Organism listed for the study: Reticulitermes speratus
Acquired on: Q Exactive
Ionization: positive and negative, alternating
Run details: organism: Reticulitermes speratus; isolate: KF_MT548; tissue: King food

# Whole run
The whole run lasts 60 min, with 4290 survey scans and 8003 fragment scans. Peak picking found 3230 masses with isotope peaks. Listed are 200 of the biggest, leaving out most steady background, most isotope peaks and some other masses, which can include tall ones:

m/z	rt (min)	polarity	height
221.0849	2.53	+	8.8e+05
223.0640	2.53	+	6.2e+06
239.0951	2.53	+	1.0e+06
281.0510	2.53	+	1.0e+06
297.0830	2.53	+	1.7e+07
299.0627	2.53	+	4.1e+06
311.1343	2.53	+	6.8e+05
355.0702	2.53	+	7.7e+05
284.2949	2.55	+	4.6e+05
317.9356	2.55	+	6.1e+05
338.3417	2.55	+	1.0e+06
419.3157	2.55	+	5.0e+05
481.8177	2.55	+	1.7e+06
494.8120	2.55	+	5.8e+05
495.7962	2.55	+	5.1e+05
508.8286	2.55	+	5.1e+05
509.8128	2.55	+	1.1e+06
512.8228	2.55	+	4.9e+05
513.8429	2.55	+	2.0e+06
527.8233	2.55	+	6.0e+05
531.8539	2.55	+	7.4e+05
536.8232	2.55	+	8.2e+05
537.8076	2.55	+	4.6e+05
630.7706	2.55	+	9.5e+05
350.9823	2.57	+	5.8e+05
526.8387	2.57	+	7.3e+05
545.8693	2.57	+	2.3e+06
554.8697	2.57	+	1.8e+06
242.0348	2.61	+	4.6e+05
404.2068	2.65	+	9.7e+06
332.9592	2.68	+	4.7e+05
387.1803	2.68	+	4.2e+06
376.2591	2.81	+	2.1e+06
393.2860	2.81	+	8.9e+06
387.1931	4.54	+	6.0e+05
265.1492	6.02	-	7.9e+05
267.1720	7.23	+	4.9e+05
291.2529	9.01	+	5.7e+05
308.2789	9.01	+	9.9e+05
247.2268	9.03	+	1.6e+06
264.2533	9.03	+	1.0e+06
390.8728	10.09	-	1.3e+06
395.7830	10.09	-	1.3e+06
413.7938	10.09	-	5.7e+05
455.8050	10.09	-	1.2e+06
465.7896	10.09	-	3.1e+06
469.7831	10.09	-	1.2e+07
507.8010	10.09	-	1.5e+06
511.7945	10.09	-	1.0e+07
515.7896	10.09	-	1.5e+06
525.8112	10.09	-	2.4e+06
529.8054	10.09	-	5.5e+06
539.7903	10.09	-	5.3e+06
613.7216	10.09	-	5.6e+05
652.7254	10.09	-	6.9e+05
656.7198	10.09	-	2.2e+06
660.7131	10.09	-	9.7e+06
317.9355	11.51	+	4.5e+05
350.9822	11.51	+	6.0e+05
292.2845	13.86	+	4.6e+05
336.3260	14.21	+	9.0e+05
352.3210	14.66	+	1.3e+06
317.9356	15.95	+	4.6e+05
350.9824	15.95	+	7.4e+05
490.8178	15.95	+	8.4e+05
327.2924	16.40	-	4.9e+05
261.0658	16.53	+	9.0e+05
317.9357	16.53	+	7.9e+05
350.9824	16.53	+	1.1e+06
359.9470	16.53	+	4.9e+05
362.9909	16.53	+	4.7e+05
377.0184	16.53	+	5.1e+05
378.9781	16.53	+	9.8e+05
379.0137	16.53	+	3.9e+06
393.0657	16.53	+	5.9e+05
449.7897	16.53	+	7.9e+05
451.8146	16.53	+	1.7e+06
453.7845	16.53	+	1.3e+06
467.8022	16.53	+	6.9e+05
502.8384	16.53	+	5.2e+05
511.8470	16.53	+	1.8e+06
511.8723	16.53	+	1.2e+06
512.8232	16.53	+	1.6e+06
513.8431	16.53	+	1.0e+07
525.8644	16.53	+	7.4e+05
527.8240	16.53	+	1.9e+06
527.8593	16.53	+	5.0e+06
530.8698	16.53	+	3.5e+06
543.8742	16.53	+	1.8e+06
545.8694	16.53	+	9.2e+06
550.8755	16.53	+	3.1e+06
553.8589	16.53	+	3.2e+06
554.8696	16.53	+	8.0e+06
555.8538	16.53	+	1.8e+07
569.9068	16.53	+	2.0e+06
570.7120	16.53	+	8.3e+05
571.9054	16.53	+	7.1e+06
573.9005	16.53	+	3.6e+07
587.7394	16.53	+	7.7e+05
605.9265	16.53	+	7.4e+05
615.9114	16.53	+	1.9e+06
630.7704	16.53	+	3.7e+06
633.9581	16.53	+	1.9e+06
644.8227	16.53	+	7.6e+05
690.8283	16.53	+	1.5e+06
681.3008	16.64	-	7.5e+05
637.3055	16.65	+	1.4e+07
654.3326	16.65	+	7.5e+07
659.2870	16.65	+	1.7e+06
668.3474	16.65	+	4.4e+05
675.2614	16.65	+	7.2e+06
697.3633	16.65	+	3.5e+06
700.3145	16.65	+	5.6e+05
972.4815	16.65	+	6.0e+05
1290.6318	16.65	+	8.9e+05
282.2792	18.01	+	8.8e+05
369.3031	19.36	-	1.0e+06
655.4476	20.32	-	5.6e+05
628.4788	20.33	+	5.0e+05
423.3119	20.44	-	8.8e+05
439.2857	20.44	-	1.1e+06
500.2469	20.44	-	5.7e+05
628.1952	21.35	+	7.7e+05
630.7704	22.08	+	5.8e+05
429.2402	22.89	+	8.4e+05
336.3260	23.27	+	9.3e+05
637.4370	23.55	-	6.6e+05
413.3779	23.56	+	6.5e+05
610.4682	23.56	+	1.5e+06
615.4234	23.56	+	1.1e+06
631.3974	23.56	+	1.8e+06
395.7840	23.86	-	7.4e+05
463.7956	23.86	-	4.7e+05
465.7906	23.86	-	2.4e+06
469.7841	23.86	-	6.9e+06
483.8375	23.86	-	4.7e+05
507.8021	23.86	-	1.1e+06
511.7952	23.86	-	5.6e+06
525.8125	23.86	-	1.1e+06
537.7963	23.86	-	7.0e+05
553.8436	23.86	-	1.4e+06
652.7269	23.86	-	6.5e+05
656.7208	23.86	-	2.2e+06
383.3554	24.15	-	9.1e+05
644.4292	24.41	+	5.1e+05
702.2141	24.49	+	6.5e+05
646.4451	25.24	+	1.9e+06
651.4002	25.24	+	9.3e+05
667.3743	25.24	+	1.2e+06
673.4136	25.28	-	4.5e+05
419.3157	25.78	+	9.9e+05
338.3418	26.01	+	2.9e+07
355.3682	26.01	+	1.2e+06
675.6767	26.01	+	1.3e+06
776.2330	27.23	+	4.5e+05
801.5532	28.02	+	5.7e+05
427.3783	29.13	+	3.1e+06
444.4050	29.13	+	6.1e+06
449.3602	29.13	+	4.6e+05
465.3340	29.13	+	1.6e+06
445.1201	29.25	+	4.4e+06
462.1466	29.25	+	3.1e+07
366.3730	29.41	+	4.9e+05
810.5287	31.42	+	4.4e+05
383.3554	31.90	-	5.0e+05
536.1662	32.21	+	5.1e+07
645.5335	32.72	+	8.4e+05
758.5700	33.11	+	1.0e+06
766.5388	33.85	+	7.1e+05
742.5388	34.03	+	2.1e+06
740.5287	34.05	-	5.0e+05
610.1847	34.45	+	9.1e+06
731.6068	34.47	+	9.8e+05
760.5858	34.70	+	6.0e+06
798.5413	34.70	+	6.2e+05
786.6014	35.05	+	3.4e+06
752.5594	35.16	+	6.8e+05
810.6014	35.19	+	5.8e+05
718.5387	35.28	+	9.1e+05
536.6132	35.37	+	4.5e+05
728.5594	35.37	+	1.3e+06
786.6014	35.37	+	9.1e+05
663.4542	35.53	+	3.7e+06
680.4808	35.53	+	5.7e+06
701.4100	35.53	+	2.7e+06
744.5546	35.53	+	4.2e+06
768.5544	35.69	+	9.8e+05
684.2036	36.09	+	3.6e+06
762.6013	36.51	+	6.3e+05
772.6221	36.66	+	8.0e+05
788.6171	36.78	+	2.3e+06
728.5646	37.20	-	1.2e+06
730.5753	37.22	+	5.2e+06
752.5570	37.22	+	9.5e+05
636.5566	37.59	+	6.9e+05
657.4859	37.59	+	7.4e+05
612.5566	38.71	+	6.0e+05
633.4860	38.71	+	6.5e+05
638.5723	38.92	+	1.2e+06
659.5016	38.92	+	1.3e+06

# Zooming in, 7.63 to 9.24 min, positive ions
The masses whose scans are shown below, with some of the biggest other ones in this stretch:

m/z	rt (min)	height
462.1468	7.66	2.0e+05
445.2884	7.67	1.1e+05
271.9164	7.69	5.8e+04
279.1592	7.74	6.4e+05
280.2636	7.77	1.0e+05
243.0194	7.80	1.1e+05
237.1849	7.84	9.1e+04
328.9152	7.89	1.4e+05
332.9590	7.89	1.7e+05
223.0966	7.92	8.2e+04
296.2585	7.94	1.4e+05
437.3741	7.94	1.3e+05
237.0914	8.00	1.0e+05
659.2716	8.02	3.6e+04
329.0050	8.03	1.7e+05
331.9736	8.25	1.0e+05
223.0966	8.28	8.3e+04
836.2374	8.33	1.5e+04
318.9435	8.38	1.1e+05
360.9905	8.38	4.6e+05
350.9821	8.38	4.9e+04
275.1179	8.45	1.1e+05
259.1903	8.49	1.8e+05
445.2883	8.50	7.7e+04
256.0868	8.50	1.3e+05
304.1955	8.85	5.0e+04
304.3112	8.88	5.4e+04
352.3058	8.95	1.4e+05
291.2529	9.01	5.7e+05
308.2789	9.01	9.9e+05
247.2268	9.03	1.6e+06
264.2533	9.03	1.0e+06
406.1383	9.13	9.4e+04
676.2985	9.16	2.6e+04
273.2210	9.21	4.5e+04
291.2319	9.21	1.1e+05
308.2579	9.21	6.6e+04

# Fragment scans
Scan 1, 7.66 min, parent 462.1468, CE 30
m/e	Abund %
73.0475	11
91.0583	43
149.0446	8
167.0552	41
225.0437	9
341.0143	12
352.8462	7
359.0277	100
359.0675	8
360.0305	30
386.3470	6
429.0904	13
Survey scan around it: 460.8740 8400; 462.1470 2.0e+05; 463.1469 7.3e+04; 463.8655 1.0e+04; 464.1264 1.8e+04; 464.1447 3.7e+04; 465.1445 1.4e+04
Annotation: Likely siloxane background ion.

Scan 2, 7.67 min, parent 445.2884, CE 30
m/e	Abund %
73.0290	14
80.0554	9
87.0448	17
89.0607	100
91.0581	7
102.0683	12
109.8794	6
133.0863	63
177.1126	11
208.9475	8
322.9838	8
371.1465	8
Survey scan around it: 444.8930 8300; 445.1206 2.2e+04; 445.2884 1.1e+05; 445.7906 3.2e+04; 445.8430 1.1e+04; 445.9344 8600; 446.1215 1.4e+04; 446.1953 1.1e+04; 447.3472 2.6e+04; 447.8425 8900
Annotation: No annotation.

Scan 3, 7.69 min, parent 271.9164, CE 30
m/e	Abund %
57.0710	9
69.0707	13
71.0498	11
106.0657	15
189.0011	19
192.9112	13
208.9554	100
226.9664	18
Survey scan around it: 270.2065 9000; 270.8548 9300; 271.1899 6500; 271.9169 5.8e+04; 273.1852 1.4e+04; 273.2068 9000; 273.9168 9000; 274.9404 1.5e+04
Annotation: Unknown.

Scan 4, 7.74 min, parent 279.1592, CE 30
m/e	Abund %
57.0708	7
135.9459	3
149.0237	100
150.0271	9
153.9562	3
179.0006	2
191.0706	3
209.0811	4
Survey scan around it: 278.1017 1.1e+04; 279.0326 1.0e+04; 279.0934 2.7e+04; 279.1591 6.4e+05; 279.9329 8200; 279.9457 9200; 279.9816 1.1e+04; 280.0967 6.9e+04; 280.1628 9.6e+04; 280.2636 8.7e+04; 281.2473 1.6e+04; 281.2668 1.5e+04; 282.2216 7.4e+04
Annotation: [M+H]+ of C16H22O4; a weak lead is Dibutyl phthalate, CCCCOC(=O)c1ccccc1C(=O)OCCCC or something close to it. Likely class: Benzene and substituted derivatives.
Annotated peaks: 209.0811 C11H13O4+; 149.0237 C8H5O3+; 57.0708 C4H9+

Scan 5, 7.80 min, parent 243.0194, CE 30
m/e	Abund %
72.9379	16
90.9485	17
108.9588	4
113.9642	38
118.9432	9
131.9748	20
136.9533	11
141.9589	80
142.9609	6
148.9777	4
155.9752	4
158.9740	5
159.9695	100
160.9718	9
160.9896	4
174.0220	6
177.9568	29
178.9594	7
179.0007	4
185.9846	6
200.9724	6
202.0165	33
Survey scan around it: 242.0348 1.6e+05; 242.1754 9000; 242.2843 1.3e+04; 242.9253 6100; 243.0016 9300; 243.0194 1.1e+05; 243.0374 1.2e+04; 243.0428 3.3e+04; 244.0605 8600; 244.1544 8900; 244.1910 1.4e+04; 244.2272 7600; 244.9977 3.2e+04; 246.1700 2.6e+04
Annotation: Likely inorganic or metal-containing ion.

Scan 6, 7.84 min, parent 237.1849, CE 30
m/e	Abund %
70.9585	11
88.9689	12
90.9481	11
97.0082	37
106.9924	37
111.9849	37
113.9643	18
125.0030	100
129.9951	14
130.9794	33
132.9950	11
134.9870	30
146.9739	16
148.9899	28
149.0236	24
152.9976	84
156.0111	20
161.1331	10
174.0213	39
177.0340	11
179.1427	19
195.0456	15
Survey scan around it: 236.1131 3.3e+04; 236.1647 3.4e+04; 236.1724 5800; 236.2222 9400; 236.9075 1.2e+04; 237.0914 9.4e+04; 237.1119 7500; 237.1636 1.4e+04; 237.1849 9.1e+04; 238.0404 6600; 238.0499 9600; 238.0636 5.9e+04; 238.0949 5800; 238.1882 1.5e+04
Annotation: Best ion formula, uncertain: C15H25O2+. This spectrum alone may not be enough to confirm it. Much of the strong signal is not assigned to this ion. The spectrum may be mixed.

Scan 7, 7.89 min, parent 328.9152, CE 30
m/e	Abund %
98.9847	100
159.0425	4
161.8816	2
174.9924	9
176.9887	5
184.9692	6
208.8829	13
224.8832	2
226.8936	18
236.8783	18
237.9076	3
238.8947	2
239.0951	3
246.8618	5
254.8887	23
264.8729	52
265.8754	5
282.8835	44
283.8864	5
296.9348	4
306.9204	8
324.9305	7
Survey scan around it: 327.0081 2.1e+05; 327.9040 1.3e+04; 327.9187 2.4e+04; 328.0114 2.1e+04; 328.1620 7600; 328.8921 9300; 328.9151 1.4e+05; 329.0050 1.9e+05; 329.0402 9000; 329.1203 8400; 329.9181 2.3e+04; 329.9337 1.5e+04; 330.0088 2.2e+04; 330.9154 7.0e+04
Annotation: Likely inorganic or metal-containing ion. The spectrum may be mixed.

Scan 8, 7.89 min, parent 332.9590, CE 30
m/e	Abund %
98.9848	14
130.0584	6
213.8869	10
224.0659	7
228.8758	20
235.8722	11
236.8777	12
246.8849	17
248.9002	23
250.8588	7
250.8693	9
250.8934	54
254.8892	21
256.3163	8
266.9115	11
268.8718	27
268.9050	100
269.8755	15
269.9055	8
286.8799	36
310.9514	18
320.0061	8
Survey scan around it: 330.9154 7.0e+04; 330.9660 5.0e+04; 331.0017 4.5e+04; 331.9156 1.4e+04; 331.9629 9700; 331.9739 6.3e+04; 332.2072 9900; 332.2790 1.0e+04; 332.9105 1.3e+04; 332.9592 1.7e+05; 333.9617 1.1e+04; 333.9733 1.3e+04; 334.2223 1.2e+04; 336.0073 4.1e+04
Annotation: Likely inorganic or metal-containing ion.

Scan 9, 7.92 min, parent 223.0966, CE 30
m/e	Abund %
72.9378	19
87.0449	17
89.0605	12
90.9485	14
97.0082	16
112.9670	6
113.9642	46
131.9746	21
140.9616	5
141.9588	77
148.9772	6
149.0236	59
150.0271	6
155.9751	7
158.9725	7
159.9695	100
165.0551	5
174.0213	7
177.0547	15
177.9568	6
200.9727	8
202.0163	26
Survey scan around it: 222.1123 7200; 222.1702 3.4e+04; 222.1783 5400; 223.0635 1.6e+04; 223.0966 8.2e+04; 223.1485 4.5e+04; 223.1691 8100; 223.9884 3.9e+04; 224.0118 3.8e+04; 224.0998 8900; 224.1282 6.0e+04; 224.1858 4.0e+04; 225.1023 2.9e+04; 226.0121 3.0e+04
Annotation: Ion formula C12H15O4+; adduct and structure open. Much of the strong signal is not assigned to this ion.

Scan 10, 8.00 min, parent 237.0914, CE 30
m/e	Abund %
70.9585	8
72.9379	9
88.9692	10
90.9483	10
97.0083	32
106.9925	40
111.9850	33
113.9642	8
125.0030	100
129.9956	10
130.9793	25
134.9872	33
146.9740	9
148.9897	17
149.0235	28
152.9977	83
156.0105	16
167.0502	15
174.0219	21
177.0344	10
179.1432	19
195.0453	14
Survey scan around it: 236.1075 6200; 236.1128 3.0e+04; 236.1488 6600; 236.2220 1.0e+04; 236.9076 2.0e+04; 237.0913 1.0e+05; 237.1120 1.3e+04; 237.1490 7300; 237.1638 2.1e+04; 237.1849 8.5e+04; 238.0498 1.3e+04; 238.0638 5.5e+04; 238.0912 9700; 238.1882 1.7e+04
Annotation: Unassigned. The spectrum may be mixed.

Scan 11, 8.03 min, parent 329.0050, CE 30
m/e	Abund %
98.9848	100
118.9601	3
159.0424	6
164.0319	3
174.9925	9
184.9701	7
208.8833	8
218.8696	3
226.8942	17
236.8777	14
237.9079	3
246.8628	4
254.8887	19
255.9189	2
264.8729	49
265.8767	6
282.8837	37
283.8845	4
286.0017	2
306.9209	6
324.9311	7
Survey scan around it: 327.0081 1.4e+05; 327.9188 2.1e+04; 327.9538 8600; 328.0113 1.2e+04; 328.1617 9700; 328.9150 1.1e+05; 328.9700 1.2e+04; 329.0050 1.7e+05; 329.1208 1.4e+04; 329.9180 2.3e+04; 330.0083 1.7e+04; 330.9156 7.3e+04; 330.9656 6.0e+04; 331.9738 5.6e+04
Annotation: Likely inorganic or metal-containing ion.

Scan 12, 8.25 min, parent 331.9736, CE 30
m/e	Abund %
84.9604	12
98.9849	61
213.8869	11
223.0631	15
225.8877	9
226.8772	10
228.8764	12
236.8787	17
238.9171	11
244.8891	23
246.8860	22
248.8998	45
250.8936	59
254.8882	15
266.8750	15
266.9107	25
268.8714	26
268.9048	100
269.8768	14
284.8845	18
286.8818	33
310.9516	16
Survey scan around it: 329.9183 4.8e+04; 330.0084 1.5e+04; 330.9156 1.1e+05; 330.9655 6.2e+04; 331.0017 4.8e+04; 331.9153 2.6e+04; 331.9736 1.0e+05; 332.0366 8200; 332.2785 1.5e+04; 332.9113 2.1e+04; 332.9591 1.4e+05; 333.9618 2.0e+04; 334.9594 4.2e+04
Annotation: Likely inorganic or metal-containing ion.

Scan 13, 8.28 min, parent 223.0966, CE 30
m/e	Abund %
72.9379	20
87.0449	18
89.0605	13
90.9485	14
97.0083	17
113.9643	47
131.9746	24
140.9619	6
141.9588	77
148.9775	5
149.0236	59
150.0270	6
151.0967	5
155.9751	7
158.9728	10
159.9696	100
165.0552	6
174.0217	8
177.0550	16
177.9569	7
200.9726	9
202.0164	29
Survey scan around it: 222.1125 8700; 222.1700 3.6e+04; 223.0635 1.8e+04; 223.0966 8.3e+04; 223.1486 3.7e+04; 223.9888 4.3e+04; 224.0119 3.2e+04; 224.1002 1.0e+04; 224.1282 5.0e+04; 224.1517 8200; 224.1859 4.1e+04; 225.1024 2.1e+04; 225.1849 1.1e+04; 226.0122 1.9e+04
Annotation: Best ion formula, uncertain: C12H15O4+. This spectrum alone may not be enough to confirm it. Much of the strong signal is not assigned to this ion.

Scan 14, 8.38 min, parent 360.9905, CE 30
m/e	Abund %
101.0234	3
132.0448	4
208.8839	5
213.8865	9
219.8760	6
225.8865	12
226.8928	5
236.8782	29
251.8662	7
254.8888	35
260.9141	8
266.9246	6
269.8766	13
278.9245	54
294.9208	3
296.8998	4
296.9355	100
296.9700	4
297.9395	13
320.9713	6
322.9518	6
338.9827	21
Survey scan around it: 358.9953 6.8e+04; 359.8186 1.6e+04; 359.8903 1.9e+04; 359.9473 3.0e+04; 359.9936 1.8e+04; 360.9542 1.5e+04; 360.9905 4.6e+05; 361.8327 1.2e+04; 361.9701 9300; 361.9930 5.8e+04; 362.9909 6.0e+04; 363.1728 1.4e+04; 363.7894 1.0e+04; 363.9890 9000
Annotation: Likely inorganic or metal-containing ion.

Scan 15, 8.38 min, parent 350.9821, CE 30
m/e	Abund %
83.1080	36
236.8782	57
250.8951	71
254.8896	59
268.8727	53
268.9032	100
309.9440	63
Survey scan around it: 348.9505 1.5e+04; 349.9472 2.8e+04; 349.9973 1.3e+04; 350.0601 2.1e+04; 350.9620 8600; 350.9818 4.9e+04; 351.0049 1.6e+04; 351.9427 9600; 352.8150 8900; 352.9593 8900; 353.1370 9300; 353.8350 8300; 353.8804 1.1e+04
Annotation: Likely inorganic or metal-containing ion.

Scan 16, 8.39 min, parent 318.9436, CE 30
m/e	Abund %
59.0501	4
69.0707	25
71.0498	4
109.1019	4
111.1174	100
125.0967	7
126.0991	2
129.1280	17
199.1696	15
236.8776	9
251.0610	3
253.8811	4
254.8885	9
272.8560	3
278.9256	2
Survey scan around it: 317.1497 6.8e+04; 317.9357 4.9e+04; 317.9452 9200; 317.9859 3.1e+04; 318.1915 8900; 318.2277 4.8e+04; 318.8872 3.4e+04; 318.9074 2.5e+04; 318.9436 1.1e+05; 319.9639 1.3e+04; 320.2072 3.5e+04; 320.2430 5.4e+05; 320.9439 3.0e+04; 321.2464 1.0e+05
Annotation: Not annotated. The spectrum may be mixed.

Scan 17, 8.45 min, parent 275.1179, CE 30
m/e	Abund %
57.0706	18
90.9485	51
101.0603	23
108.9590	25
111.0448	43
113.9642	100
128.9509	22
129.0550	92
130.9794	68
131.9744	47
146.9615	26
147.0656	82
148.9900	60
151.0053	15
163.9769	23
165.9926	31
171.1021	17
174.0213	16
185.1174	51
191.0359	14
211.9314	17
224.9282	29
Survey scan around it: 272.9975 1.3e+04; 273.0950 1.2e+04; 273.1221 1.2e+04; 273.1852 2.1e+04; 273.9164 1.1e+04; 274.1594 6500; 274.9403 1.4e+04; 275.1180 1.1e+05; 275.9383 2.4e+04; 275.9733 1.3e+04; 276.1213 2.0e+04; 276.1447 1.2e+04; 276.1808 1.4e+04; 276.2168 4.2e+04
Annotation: Reads as iron adduct ion (FeC11H25NO3+).

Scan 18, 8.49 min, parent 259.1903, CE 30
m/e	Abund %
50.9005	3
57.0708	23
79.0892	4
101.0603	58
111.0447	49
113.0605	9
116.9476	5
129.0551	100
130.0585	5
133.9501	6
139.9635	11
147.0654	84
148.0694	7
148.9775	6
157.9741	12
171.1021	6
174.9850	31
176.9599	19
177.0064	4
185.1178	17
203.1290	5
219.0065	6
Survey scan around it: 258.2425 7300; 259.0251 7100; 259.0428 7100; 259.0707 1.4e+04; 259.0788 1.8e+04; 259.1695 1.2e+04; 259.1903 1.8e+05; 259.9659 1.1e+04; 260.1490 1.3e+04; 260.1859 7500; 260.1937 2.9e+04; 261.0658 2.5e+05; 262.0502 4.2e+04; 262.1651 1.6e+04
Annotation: C14H27O4+; most likely C14H26O4 as [M+H]+. No structure assigned. Likely class: Fatty Acyls.
Possible structures for C14H26O4 [M+H]+ (probability): Diisobutyl adipate, CC(C)COC(=O)CCCCC(=O)OCC(C)C: 0.49; dibutyladipate, CCCCOC(=O)CCCCC(=O)OCCCC: 0.13; something else: 0.38
Annotated peaks: 203.1290 C10H19O4+; 185.1178 C10H17O3+; 171.1021 C9H15O3+; 147.0654 C6H11O4+; 129.0551 C6H9O3+; 113.0605 C6H9O2+; 111.0447 C6H7O2+; 101.0603 C5H9O2+; 57.0708 C4H9+

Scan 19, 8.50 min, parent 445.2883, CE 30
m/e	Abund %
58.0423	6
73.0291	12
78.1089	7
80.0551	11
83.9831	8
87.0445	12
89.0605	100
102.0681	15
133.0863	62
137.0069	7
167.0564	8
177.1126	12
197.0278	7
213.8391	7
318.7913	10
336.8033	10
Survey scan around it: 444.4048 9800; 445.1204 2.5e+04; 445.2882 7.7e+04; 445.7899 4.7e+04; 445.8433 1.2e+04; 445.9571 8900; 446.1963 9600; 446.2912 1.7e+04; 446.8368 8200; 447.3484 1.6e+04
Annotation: Not annotated. The spectrum may be mixed.

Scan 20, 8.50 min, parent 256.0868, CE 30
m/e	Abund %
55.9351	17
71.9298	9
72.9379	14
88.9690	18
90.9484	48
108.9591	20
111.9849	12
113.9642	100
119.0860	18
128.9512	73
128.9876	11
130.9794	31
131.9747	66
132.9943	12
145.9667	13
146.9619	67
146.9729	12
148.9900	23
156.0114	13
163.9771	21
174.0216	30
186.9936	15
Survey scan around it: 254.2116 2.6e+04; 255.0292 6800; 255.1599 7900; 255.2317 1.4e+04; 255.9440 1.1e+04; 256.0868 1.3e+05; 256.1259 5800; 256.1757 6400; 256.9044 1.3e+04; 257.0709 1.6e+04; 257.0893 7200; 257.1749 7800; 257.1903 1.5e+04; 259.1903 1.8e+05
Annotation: Reads as iron adduct ion (FeC10H20N2O2+).

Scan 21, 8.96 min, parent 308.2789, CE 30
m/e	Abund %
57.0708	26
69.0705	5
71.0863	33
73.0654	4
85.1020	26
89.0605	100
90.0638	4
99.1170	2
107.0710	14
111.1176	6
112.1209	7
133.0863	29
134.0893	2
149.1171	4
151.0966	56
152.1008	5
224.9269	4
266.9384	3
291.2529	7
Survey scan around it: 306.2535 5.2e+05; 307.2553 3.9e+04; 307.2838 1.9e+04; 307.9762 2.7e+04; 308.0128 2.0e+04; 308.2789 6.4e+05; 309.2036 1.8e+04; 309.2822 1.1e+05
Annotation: C16H38NO4+; most likely C16H34O4 as [M+NH4]+. No structure assigned. Likely class: Organooxygen compounds.
Possible structures for C16H34O4 [M+NH4]+ (probability): 2-[2-(2-decoxyethoxy)ethoxy]ethanol, CCCCCCCCCCOCCOCCOCCO: 0.49; 2-[2-[2-(8-methylnonoxy)ethoxy]ethoxy]ethanol, CC(C)CCCCCCCOCCOCCOCCO: 0.14; 2-[2-[2-(3-methylnonoxy)ethoxy]ethoxy]ethanol, CCCCCCC(C)CCOCCOCCOCCO: 0.06; 2-[2-[2-(7-methylnonoxy)ethoxy]ethoxy]ethanol, CCC(C)CCCCCCOCCOCCOCCO: 0.04; something else: 0.27
Annotated peaks: 291.2529 C16H35O4+; 151.0966 C6H15O4+; 149.1171 C7H17O3+; 111.1176 C8H15+; 107.0710 C4H11O3+; 85.1020 C6H13+; 71.0863 C5H11+; 69.0705 C5H9+; 57.0708 C4H9+

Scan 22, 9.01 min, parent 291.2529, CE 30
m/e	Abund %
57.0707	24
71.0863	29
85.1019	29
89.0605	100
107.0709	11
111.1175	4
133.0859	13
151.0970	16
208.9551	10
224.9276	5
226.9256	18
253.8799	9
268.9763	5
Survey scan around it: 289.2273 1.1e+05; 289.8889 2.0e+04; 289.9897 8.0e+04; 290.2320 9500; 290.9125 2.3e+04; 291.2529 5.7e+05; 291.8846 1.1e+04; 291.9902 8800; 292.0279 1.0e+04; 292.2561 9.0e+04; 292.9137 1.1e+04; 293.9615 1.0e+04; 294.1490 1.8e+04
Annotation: Elutes with scan 21, and together they fit one molecule, C16H34O4, as [M+NH4]+ there and [M+H]+ here. [M+H]+ of C16H34O4; a weak lead is 2-[2-(2-decoxyethoxy)ethoxy]ethanol, CCCCCCCCCCOCCOCCOCCO or something close to it. Likely class: Organooxygen compounds.
Annotated peaks: 151.0970 C6H15O4+; 111.1175 C8H15+; 107.0709 C4H11O3+; 85.1019 C6H13+; 71.0863 C5H11+; 57.0707 C4H9+

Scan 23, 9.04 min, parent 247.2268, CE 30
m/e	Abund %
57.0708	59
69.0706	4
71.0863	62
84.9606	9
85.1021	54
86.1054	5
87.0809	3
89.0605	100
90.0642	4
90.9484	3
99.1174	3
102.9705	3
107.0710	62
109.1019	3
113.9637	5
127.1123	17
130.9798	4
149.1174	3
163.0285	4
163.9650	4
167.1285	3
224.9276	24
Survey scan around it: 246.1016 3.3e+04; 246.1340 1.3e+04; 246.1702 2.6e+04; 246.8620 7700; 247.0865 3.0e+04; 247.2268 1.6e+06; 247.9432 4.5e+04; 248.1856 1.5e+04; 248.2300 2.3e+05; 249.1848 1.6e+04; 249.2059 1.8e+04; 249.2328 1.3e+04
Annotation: [M+H]+ of C14H30O3; a weak lead is 2-(2-decoxyethoxy)ethanol, CCCCCCCCCCOCCOCCO or something close to it. Likely class: Organooxygen compounds.
Annotated peaks: 127.1123 C8H15O+; 107.0710 C4H11O3+; 85.1021 C6H13+; 71.0863 C5H11+; 69.0706 C5H9+; 57.0708 C4H9+

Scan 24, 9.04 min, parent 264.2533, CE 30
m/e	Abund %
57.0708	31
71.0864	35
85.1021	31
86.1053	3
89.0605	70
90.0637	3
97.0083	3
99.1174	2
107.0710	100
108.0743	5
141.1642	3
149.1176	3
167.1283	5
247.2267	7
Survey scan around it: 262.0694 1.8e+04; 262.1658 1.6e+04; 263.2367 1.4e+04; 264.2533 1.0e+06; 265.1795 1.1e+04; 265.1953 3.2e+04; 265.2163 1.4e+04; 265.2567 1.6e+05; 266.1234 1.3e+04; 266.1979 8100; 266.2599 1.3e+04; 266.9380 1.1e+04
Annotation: Elutes with scan 23, and the two masses fit one molecule, C14H30O3, as [M+H]+ there and [M+NH4]+ here. That would make the ion C14H34NO3+.
Possible structures for C14H30O3 [M+NH4]+ (probability): 2-(2-decoxyethoxy)ethanol, CCCCCCCCCCOCCOCCO: 0.28; 2-[2-(8-methylnonoxy)ethoxy]ethanol, CC(C)CCCCCCCOCCOCCO: 0.08; 2-[2-(7-methylnonoxy)ethoxy]ethanol, CCC(C)CCCCCCOCCOCCO: 0.06; 2-[2-(3-methylnonoxy)ethoxy]ethanol, CCCCCCC(C)CCOCCOCCO: 0.04; something else: 0.54
Annotated peaks: 247.2267 C14H31O3+; 107.0710 C4H11O3+; 85.1021 C6H13+; 71.0864 C5H11+; 57.0708 C4H9+

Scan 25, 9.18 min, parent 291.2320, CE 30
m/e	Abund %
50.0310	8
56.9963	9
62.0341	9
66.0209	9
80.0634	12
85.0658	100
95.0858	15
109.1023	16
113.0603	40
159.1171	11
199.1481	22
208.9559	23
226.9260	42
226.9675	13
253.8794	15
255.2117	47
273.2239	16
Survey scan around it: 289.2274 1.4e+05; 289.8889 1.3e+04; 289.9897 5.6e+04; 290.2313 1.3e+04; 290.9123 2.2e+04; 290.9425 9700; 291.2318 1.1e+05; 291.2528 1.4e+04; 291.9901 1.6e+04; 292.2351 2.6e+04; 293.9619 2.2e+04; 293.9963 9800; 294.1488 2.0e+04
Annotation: Ion formula C19H31O2+; adduct and structure open.
Possible structures for C19H30O2 [M+H]+ (probability): androst-5-en-3beta,17beta-diol, CC12CCC(O)CC1=CCC1C2CCC2(C)C(O)CCC12: 0.33; 17beta-Hydroxy-2alpha-methyl-5alpha-estran-3-one, CC1CC2C(CCC3C2CCC2(C)C(O)CCC32)CC1=O: 0.05; Dihydrotestosterone, CC12CCC3C(CCC4CC(=O)CCC43C)C1CCC2O: 0.04; Androsterone, CC12CCC3C(CCC4CC(O)CCC43C)C1CCC2=O: 0.03; something else: 0.55
Annotated peaks: 255.2117 C19H27+; 159.1171 C12H15+; 113.0603 C6H9O2+; 109.1023 C8H13+; 95.0858 C7H11+; 85.0658 C5H9O+; 56.9963 C2HO2+

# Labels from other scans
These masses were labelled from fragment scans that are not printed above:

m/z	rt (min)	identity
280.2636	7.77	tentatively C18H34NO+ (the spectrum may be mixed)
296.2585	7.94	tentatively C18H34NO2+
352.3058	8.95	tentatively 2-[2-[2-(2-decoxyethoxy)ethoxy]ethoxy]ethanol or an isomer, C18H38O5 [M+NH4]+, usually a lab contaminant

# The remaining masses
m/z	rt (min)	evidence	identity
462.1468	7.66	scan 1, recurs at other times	probably a siloxane background ion (perhaps background, or a peak's tail)
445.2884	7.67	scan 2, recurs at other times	unknown (perhaps background, or a peak's tail)
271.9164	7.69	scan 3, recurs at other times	unknown (perhaps background, or a peak's tail)
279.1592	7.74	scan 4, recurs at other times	tentatively Dibutyl phthalate or an isomer, C16H22O4 [M+H]+, usually a lab contaminant (perhaps background, or a peak's tail)
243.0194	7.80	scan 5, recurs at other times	probably an inorganic or metal-containing ion (perhaps background, or a peak's tail)
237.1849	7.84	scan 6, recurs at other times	tentatively C15H25O2+ (the spectrum may be mixed) (perhaps background, or a peak's tail)
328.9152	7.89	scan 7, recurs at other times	probably an inorganic or metal-containing ion (perhaps background, or a peak's tail)
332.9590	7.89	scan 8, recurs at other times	probably an inorganic or metal-containing ion (perhaps background, or a peak's tail)
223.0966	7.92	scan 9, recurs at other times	probably C12H15O4+ (the spectrum may be mixed) (perhaps background, or a peak's tail)
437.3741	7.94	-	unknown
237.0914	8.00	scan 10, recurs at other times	unknown (perhaps background, or a peak's tail)
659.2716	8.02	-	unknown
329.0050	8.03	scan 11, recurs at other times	probably an inorganic or metal-containing ion (perhaps background, or a peak's tail)
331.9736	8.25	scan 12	probably an inorganic or metal-containing ion
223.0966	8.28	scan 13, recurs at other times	tentatively C12H15O4+ (the spectrum may be mixed) (perhaps background, or a peak's tail)
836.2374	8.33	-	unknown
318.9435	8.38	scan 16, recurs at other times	unknown (perhaps background, or a peak's tail)
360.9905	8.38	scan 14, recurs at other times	probably an inorganic or metal-containing ion (perhaps background, or a peak's tail)
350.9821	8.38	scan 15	probably an inorganic or metal-containing ion
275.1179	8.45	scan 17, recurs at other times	probably an iron adduct ion (perhaps background, or a peak's tail)
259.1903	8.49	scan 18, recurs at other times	probably C14H26O4 [M+H]+ (perhaps background, or a peak's tail)
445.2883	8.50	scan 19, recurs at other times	unknown (perhaps background, or a peak's tail)
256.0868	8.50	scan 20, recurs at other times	probably an iron adduct ion (perhaps background, or a peak's tail)
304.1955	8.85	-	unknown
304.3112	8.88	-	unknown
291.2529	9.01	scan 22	tentatively 2-[2-(2-decoxyethoxy)ethoxy]ethanol or an isomer, C16H34O4 [M+H]+, usually a lab contaminant
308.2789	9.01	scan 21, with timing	probably [M+NH4]+ of the molecule that gives 291.2529 (tentatively 2-[2-(2-decoxyethoxy)ethoxy]ethanol or an isomer), usually a lab contaminant
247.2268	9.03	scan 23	tentatively 2-(2-decoxyethoxy)ethanol or an isomer, C14H30O3 [M+H]+, usually a lab contaminant
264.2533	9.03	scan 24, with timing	probably [M+NH4]+ of the molecule that gives 247.2268 (tentatively 2-(2-decoxyethoxy)ethanol or an isomer), usually a lab contaminant
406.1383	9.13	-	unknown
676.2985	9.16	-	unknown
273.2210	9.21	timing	probably [M+H-H2O]+ of the molecule that gives 291.2319 (C19H30O2)
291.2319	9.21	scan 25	C19H31O2+, which with 308.2579 and 273.2210 fits [M+H]+ of C19H30O2
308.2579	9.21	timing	probably [M+NH4]+ of the molecule that gives 291.2319 (C19H30O2)

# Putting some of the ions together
- At 9.01 min, 2 masses probably come from one molecule, tentatively 2-[2-(2-decoxyethoxy)ethoxy]ethanol or an isomer (C16H34O4), usually a lab contaminant: 291.2529 [M+H]+ and 308.2789 [M+NH4]+.
- At 9.03 min, 2 masses probably come from one molecule, tentatively 2-(2-decoxyethoxy)ethanol or an isomer (C14H30O3), usually a lab contaminant: 247.2268 [M+H]+ and 264.2533 [M+NH4]+.
- At 9.21 min, 3 masses probably come from one molecule, C19H30O2: 291.2319 [M+H]+, 308.2579 [M+NH4]+ and 273.2210 [M+H-H2O]+.